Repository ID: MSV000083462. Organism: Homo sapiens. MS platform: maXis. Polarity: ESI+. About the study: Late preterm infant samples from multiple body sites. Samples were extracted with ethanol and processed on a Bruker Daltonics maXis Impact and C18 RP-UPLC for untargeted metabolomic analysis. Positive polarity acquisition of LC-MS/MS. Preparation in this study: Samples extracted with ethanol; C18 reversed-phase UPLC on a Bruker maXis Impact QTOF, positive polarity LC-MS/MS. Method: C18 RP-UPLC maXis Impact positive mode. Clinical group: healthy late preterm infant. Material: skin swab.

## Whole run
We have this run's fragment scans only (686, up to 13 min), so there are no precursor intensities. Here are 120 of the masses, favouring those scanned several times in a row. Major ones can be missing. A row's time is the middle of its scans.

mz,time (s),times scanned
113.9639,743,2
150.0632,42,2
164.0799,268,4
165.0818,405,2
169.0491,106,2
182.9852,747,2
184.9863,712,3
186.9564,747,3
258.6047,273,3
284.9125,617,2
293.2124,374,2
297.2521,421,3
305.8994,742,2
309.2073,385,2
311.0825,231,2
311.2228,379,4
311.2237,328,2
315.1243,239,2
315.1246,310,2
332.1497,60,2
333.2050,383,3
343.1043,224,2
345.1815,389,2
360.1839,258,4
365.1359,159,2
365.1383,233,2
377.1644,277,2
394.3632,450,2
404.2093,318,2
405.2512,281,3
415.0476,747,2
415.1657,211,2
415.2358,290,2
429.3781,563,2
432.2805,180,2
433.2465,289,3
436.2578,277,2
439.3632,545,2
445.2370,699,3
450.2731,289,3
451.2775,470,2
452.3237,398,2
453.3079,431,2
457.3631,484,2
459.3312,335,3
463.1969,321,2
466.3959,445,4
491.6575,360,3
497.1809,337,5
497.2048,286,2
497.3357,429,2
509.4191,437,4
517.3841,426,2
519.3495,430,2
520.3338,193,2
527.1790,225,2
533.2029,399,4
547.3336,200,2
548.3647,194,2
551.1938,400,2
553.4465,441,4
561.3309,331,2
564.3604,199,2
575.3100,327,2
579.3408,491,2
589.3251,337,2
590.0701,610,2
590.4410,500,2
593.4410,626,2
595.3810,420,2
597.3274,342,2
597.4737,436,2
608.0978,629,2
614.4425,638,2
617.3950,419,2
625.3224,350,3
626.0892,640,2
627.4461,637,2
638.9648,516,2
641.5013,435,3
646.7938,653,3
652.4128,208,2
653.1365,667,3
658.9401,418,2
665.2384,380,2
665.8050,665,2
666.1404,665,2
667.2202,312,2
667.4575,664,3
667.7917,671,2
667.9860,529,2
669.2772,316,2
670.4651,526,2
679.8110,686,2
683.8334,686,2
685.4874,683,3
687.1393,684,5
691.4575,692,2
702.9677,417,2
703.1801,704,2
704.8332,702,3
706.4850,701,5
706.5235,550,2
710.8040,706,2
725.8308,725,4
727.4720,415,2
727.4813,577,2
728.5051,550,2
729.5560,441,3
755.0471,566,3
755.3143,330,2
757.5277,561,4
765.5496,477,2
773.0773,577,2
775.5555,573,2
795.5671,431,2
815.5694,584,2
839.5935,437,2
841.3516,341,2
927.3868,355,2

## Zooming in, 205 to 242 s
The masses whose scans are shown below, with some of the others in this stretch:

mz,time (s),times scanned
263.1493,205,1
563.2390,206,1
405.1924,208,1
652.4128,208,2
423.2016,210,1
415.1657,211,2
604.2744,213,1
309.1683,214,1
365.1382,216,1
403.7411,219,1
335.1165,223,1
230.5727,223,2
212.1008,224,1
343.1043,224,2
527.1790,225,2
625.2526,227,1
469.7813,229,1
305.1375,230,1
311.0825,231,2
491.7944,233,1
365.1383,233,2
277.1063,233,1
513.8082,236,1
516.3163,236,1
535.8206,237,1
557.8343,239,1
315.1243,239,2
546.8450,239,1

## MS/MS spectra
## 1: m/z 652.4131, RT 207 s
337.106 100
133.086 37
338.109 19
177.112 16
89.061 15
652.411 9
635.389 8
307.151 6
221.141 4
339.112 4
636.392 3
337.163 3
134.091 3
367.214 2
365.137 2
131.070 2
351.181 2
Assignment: Ion formula probably C28H62NO15+.

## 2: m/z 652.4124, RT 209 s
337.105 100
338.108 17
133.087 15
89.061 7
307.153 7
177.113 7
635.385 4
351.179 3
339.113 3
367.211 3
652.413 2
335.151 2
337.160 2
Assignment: Ion formula probably C28H62NO15+.

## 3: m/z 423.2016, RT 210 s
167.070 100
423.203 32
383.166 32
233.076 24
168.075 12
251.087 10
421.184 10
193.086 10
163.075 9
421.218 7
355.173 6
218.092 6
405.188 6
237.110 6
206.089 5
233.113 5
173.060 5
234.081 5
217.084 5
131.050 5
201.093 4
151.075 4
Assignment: [M+H]+ of C22H30O8; best candidate, uncertain: 5,5'-Dimethoxysecoisolariciresinol, COc1cc(CC(CO)C(CO)Cc2cc(OC)c(O)c(OC)c2)cc(OC)c1O. This scan alone may not settle the call.
Annotated peaks: 131.050 C9H7O+; 151.075 C9H11O2+; 163.075 C10H11O2+; 167.070 C9H11O3+; 173.060 C11H9O2+; 193.086 C11H13O3+; 201.093 C13H13O2+; 355.173 C18H27O7+ (loss of C4H4O); 405.188 C22H29O7+ (loss of H2O); 423.203 C22H31O8+ (precursor)
Ranked candidates for C22H30O8 [M+H]+: 53% 5,5'-Dimethoxysecoisolariciresinol, COc1cc(CC(CO)C(CO)Cc2cc(OC)c(O)c(OC)c2)cc(OC)c1O; 3% COc1cc(CC(O)C(O)CC(O)CCc2cc(OC)c(O)c(OC)c2)ccc1O; 44% not listed

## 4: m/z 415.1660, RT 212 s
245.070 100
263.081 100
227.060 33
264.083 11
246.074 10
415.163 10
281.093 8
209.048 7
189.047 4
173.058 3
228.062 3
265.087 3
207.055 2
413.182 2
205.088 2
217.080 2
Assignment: Ion formula probably C30H23O2+. Possibly formed in the source. Much of the strong signal is not assigned to this ion.

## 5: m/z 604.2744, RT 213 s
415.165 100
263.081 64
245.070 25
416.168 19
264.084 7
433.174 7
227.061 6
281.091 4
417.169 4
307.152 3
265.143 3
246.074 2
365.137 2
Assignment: C30H39N5NaO7+; most likely C30H39N5O7 as [M+Na]+. No structure assigned. This ion alone may not settle the call.

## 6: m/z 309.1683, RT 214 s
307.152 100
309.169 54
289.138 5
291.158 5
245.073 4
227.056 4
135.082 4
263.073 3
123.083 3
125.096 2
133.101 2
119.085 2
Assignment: C15H26NaO5+; most likely C15H26O5 as [M+Na]+. No structure assigned.

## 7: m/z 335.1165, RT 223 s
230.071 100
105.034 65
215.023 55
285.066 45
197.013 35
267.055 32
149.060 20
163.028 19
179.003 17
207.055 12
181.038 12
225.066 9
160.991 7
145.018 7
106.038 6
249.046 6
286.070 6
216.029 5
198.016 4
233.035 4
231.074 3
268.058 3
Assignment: Reads as metal adduct ion.

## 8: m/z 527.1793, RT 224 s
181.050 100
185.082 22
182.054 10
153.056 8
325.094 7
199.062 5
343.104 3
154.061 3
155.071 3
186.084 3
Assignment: [M+H]+ of C24H30O13; a weak lead is COc1cc(C(=O)OCC2OC(Oc3cc(OC)c(OC)c(OC)c3)C(O)C(O)C2O)cc(OC)c1O or something close to it. Likely class: Tannins.
Annotated peaks: 153.056 C8H9O3+; 181.050 C9H9O4+; 185.082 C9H13O4+; 199.062 C9H11O5+; 325.094 C15H17O8+
Ranked candidates for C24H30O13 [M+H]+: 12% COc1cc(C(=O)OCC2OC(Oc3cc(OC)c(OC)c(OC)c3)C(O)C(O)C2O)cc(OC)c1O; 4% COc1cc(OC)c(OC2OC(COC(=O)c3cc(OC)c(O)c(OC)c3)C(O)C(O)C2O)c(OC)c1 (in silico); 84% not listed

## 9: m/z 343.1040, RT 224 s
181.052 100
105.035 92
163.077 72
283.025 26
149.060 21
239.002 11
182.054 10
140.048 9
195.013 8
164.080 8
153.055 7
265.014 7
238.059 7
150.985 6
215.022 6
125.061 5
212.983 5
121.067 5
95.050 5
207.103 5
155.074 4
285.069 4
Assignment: [M+H-H2O]+ of C15H20O10; a weak lead is COc1cc(C(=O)OCC2OC(O)C(O)C(O)C2O)cc(OC)c1O or something close to it. This scan alone may not settle the call.
Annotated peaks: 95.050 C6H7O+; 105.035 C7H5O+; 125.061 C7H9O2+; 149.060 C9H9O2+ (loss of C6H10O7); 153.055 C8H9O3+ (loss of C7H10O6); 163.077 C10H11O2+ (loss of C5H8O7); 181.052 C9H9O4+ (loss of C6H10O5); 195.013 C5H7O8+ (loss of C10H12O); 207.103 C12H15O3+ (loss of C3H4O6)
Ranked candidates for C15H20O10 [M+H-H2O]+: 24% COc1cc(C(=O)OCC2OC(O)C(O)C(O)C2O)cc(OC)c1O; 7% Benzoic acid + 1O, 2MeO, O-Hex, COc1cc(C(=O)OC2OC(CO)C(O)C(O)C2O)cc(OC)c1O; 4% COc1cc(C(=O)OC2C(O)OC(CO)C(O)C2O)cc(OC)c1O; 3% COc1cc(C(=O)OC2C(O)C(O)OC(CO)C2O)cc(OC)c1O (in silico); 62% not listed

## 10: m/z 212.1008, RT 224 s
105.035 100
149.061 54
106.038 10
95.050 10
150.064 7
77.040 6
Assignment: Likely 2-(2-Hydroxyethoxy)ethyl benzoate, O=C(OCCOCCO)c1ccccc1 (C11H14O4, [M+H]+). Likely class: Benzene and substituted derivatives. The selected precursor is its M+1 isotope peak.

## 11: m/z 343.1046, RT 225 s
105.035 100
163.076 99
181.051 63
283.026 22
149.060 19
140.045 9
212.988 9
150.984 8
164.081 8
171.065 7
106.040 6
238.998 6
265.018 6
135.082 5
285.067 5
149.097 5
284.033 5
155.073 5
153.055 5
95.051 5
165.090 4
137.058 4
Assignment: [M+H-H2O]+ of C15H20O10; a weak lead is COc1cc(C(=O)OCC2OC(O)C(O)C(O)C2O)cc(OC)c1O or something close to it. This scan alone may not settle the call.
Annotated peaks: 105.035 C7H5O+; 135.082 C9H11O+; 149.060 C9H9O2+ (loss of C6H10O7); 149.097 C10H13O+ (loss of C5H6O8); 153.055 C8H9O3+ (loss of C7H10O6); 163.076 C10H11O2+ (loss of C5H8O7); 165.090 C10H13O2+ (loss of C5H6O7); 171.065 C8H11O4+ (loss of C7H8O5); 181.051 C9H9O4+ (loss of C6H10O5)
Ranked candidates for C15H20O10 [M+H-H2O]+: 24% COc1cc(C(=O)OCC2OC(O)C(O)C(O)C2O)cc(OC)c1O; 7% Benzoic acid + 1O, 2MeO, O-Hex, COc1cc(C(=O)OC2OC(CO)C(O)C(O)C2O)cc(OC)c1O; 4% COc1cc(C(=O)OC2C(O)OC(CO)C(O)C2O)cc(OC)c1O; 3% COc1cc(C(=O)OC2C(O)C(O)OC(CO)C2O)cc(OC)c1O (in silico); 62% not listed

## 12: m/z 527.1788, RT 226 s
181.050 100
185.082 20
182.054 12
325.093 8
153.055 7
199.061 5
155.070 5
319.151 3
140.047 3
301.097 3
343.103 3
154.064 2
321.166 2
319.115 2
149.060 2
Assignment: [M+H]+ of C24H30O13; a weak lead is COc1cc(C(=O)OCC2OC(Oc3cc(OC)c(OC)c(OC)c3)C(O)C(O)C2O)cc(OC)c1O or something close to it. Likely class: Tannins.
Annotated peaks: 153.055 C8H9O3+; 155.070 C8H11O3+; 181.050 C9H9O4+; 185.082 C9H13O4+; 199.061 C9H11O5+; 325.093 C15H17O8+
Ranked candidates for C24H30O13 [M+H]+: 12% COc1cc(C(=O)OCC2OC(Oc3cc(OC)c(OC)c(OC)c3)C(O)C(O)C2O)cc(OC)c1O; 4% COc1cc(OC)c(OC2OC(COC(=O)c3cc(OC)c(O)c(OC)c3)C(O)C(O)C2O)c(OC)c1 (in silico); 84% not listed

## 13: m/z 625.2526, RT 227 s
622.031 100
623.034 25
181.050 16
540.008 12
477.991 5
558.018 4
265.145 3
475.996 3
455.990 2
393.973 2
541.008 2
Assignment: Ion formula probably C30H41O14+. This scan alone may not settle the call. Much of the strong signal is not assigned to this ion.

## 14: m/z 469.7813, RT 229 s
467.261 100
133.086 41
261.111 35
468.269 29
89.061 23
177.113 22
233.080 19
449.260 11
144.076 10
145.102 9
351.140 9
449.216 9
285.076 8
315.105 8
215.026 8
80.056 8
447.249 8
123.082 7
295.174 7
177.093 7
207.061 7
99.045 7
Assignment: Small ions: 123.082 C8H11O+, 89.061 C4H9O2+.

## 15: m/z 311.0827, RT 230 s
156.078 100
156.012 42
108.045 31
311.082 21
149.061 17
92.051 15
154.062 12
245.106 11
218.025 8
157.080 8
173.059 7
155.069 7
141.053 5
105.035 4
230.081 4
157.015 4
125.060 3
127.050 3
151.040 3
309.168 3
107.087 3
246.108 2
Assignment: Likely Sulfadimethoxine, COc1cc(NS(=O)(=O)c2ccc(N)cc2)nc(OC)n1 (C12H14N4O4S, [M+H]+). Likely class: Benzene and substituted derivatives.
Annotated peaks: 105.035 C7H5O+; 108.045 C6H6NO+; 149.061 C9H9O2+ (loss of C3H6N4O2S); 154.062 C6H8N3O2+ (*Nc1cc(OC)nc(OC)n1); 156.012 C6H6NO2S+ (*S(=O)(=O)c1ccc(N)cc1); 156.078 C6H10N3O2+ (*Nc1cc(OC)nc(OC)n1); 218.025 C6H8N3O4S+ (*S(=O)(=O)Nc1cc(OC)nc(OC)n1); 245.106 C12H13N4O2+ (loss of H2O2S); 311.082 C12H15N4O4S+ (precursor)
Ranked candidates for C12H14N4O4S [M+H]+: 78% Sulfadimethoxine, COc1cc(NS(=O)(=O)c2ccc(N)cc2)nc(OC)n1; 9% sulphamoprine, COc1cc(OC)nc(NS(=O)(=O)c2ccc(N)cc2)n1; 5% Sulfadoxine, COc1ncnc(NS(=O)(=O)c2ccc(N)cc2)c1OC; 8% not listed

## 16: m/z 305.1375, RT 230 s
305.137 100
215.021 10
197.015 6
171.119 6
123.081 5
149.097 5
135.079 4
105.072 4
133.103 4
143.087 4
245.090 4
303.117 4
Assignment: Ion formula probably C15H22NaO5+. This scan alone may not settle the call.
Annotated peaks: 123.081 C8H11O+ (loss of C7H11NaO4); 133.103 C10H13+ (loss of C5H9NaO5); 143.087 C11H11+; 149.097 C10H13O+ (loss of C5H9NaO4); 171.119 C13H15+; 305.137 C15H22NaO5+ (precursor)

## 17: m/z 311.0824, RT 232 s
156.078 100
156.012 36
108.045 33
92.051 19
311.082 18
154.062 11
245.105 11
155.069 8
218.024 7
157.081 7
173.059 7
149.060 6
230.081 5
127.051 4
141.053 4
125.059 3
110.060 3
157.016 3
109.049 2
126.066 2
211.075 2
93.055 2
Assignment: Likely Sulfadimethoxine, COc1cc(NS(=O)(=O)c2ccc(N)cc2)nc(OC)n1 (C12H14N4O4S, [M+H]+). Likely class: Benzene and substituted derivatives.
Annotated peaks: 92.051 C6H6N+ (*c1ccc(N)cc1); 108.045 C6H6NO+; 127.051 C5H7N2O2+ (loss of C7H8N2O2S); 149.060 C9H9O2+ (loss of C3H6N4O2S); 154.062 C6H8N3O2+ (*Nc1cc(OC)nc(OC)n1); 156.012 C6H6NO2S+ (*S(=O)(=O)c1ccc(N)cc1); 156.078 C6H10N3O2+ (*Nc1cc(OC)nc(OC)n1); 218.024 C6H8N3O4S+ (*S(=O)(=O)Nc1cc(OC)nc(OC)n1); 245.105 C12H13N4O2+ (loss of H2O2S); 311.082 C12H15N4O4S+ (precursor)
Ranked candidates for C12H14N4O4S [M+H]+: 79% Sulfadimethoxine, COc1cc(NS(=O)(=O)c2ccc(N)cc2)nc(OC)n1; 9% sulphamoprine, COc1cc(OC)nc(NS(=O)(=O)c2ccc(N)cc2)n1; 5% Sulfadoxine, COc1ncnc(NS(=O)(=O)c2ccc(N)cc2)c1OC; 7% not listed

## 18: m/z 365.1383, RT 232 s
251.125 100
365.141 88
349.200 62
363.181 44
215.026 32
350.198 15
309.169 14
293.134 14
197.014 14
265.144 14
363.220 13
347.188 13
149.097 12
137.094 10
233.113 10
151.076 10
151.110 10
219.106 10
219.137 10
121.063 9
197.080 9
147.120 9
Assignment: Composition C20H22NaO5+; not identified further. This ion alone may not settle the call.

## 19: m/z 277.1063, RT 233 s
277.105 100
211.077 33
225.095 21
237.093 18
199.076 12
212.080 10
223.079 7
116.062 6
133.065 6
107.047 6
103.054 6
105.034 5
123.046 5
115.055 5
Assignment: Ion formula probably C15H17O5+.
Annotated peaks: 103.054 C8H7+ (loss of C7H10O5); 105.034 C7H5O+ (loss of C8H12O4); 115.055 C9H7+ (loss of C6H10O5); 123.046 C7H7O2+ (loss of C8H10O3); 133.065 C9H9O+ (loss of C6H8O4); 199.076 C13H11O2+ (loss of C2H6O3); 211.077 C14H11O2+; 277.105 C15H17O5+ (precursor)

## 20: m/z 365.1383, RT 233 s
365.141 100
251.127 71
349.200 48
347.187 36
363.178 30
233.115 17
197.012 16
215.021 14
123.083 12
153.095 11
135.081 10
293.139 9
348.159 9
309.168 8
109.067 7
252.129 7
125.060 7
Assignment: Composition C20H22NaO5+; not identified further. This ion alone may not settle the call.

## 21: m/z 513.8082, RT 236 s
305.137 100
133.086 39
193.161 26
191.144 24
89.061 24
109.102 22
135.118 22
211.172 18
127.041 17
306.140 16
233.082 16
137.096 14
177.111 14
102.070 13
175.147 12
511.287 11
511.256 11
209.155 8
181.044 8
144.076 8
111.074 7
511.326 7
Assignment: Small ions: 135.118 C10H15+, 109.102 C8H13+, 89.061 C4H9O2+.

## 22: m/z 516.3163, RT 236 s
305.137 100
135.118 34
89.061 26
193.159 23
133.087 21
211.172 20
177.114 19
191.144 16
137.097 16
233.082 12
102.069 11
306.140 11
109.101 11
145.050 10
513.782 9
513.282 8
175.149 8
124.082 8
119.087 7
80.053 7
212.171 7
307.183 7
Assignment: Ion formula probably C26H46NO9+. This scan alone may not settle the call.
Annotated peaks: 89.061 C4H9O2+; 109.101 C8H13+; 119.087 C9H11+; 133.087 C6H13O3+; 135.118 C10H15+; 137.097 C9H13O+; 145.050 C6H9O4+; 175.149 C13H19+; 177.114 C8H17O4+; 191.144 C13H19O+; 193.159 C13H21O+; 211.172 C13H23O2+; 233.082 C13H13O4+

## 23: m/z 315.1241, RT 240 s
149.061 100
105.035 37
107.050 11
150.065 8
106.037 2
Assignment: [M+H]+ of C18H18O5; best candidate, uncertain: Diethylene glycol dibenzoate, O=C(OCCOCCOC(=O)c1ccccc1)c1ccccc1.
Annotated peaks: 105.035 C7H5O+; 107.050 C7H7O+; 149.061 C9H9O2+ (loss of C9H10O3)
Ranked candidates for C18H18O5 [M+H]+: 56% Diethylene glycol dibenzoate, O=C(OCCOCCOC(=O)c1ccccc1)c1ccccc1; 44% not listed

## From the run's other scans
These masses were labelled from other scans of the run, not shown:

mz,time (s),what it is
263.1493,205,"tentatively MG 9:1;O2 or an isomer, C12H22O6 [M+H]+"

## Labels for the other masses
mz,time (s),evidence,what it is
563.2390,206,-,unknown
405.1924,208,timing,"probably [M+H-H2O]+ of the molecule that gives 423.2016 (tentatively 5,5'-Dimethoxysecoisolariciresinol)"
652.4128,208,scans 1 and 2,tentatively C28H62NO15+
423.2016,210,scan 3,"tentatively 5,5'-Dimethoxysecoisolariciresinol, C22H30O8 [M+H]+"
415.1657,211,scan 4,tentatively C30H23O2+ (the spectrum may be mixed)
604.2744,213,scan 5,probably C30H39N5O7 [M+Na]+
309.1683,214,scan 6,probably C15H26O5 [M+Na]+
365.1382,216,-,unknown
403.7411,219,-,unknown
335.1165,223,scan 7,probably a metal adduct ion
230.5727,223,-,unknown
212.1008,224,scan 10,perhaps an isotope peak of C11H15O4+
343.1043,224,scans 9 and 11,"tentatively COc1cc(C(=O)OCC2OC(O)C(O)C(O)C2O)cc(OC)c1O or an isomer, C15H20O10 [M+H-H2O]+"
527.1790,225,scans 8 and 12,"tentatively COc1cc(C(=O)OCC2OC(Oc3cc(OC)c(OC)c(OC)c3)C(O)C(O)C2O)cc(OC)c1O or an isomer, C24H30O13 [M+H]+"
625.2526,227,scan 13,tentatively C30H41O14+ (the spectrum may be mixed)
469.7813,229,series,"probably an ethoxylated polymer, one of a series 44.026 Da apart in neutral mass"
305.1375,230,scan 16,tentatively C15H22NaO5+
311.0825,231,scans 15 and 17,"likely Sulfadimethoxine, C12H14N4O4S [M+H]+, often an added standard"
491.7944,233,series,"probably an ethoxylated polymer, one of a series 44.026 Da apart in neutral mass"
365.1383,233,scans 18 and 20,probably C20H22NaO5+
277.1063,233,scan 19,tentatively C15H17O5+
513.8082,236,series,"probably an ethoxylated polymer, one of a series 44.026 Da apart in neutral mass"
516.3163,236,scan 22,tentatively C26H46NO9+
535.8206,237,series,"probably an ethoxylated polymer, one of a series 44.026 Da apart in neutral mass"
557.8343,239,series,"probably an ethoxylated polymer, one of a series 44.026 Da apart in neutral mass"
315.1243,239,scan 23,"tentatively Diethylene glycol dibenzoate, C18H18O5 [M+H]+, usually a lab contaminant"
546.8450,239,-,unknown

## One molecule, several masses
- At 210 s, 2 masses probably come from one molecule, tentatively 5,5'-Dimethoxysecoisolariciresinol (C22H30O8): 423.2016 [M+H]+ and 405.1924 [M+H-H2O]+.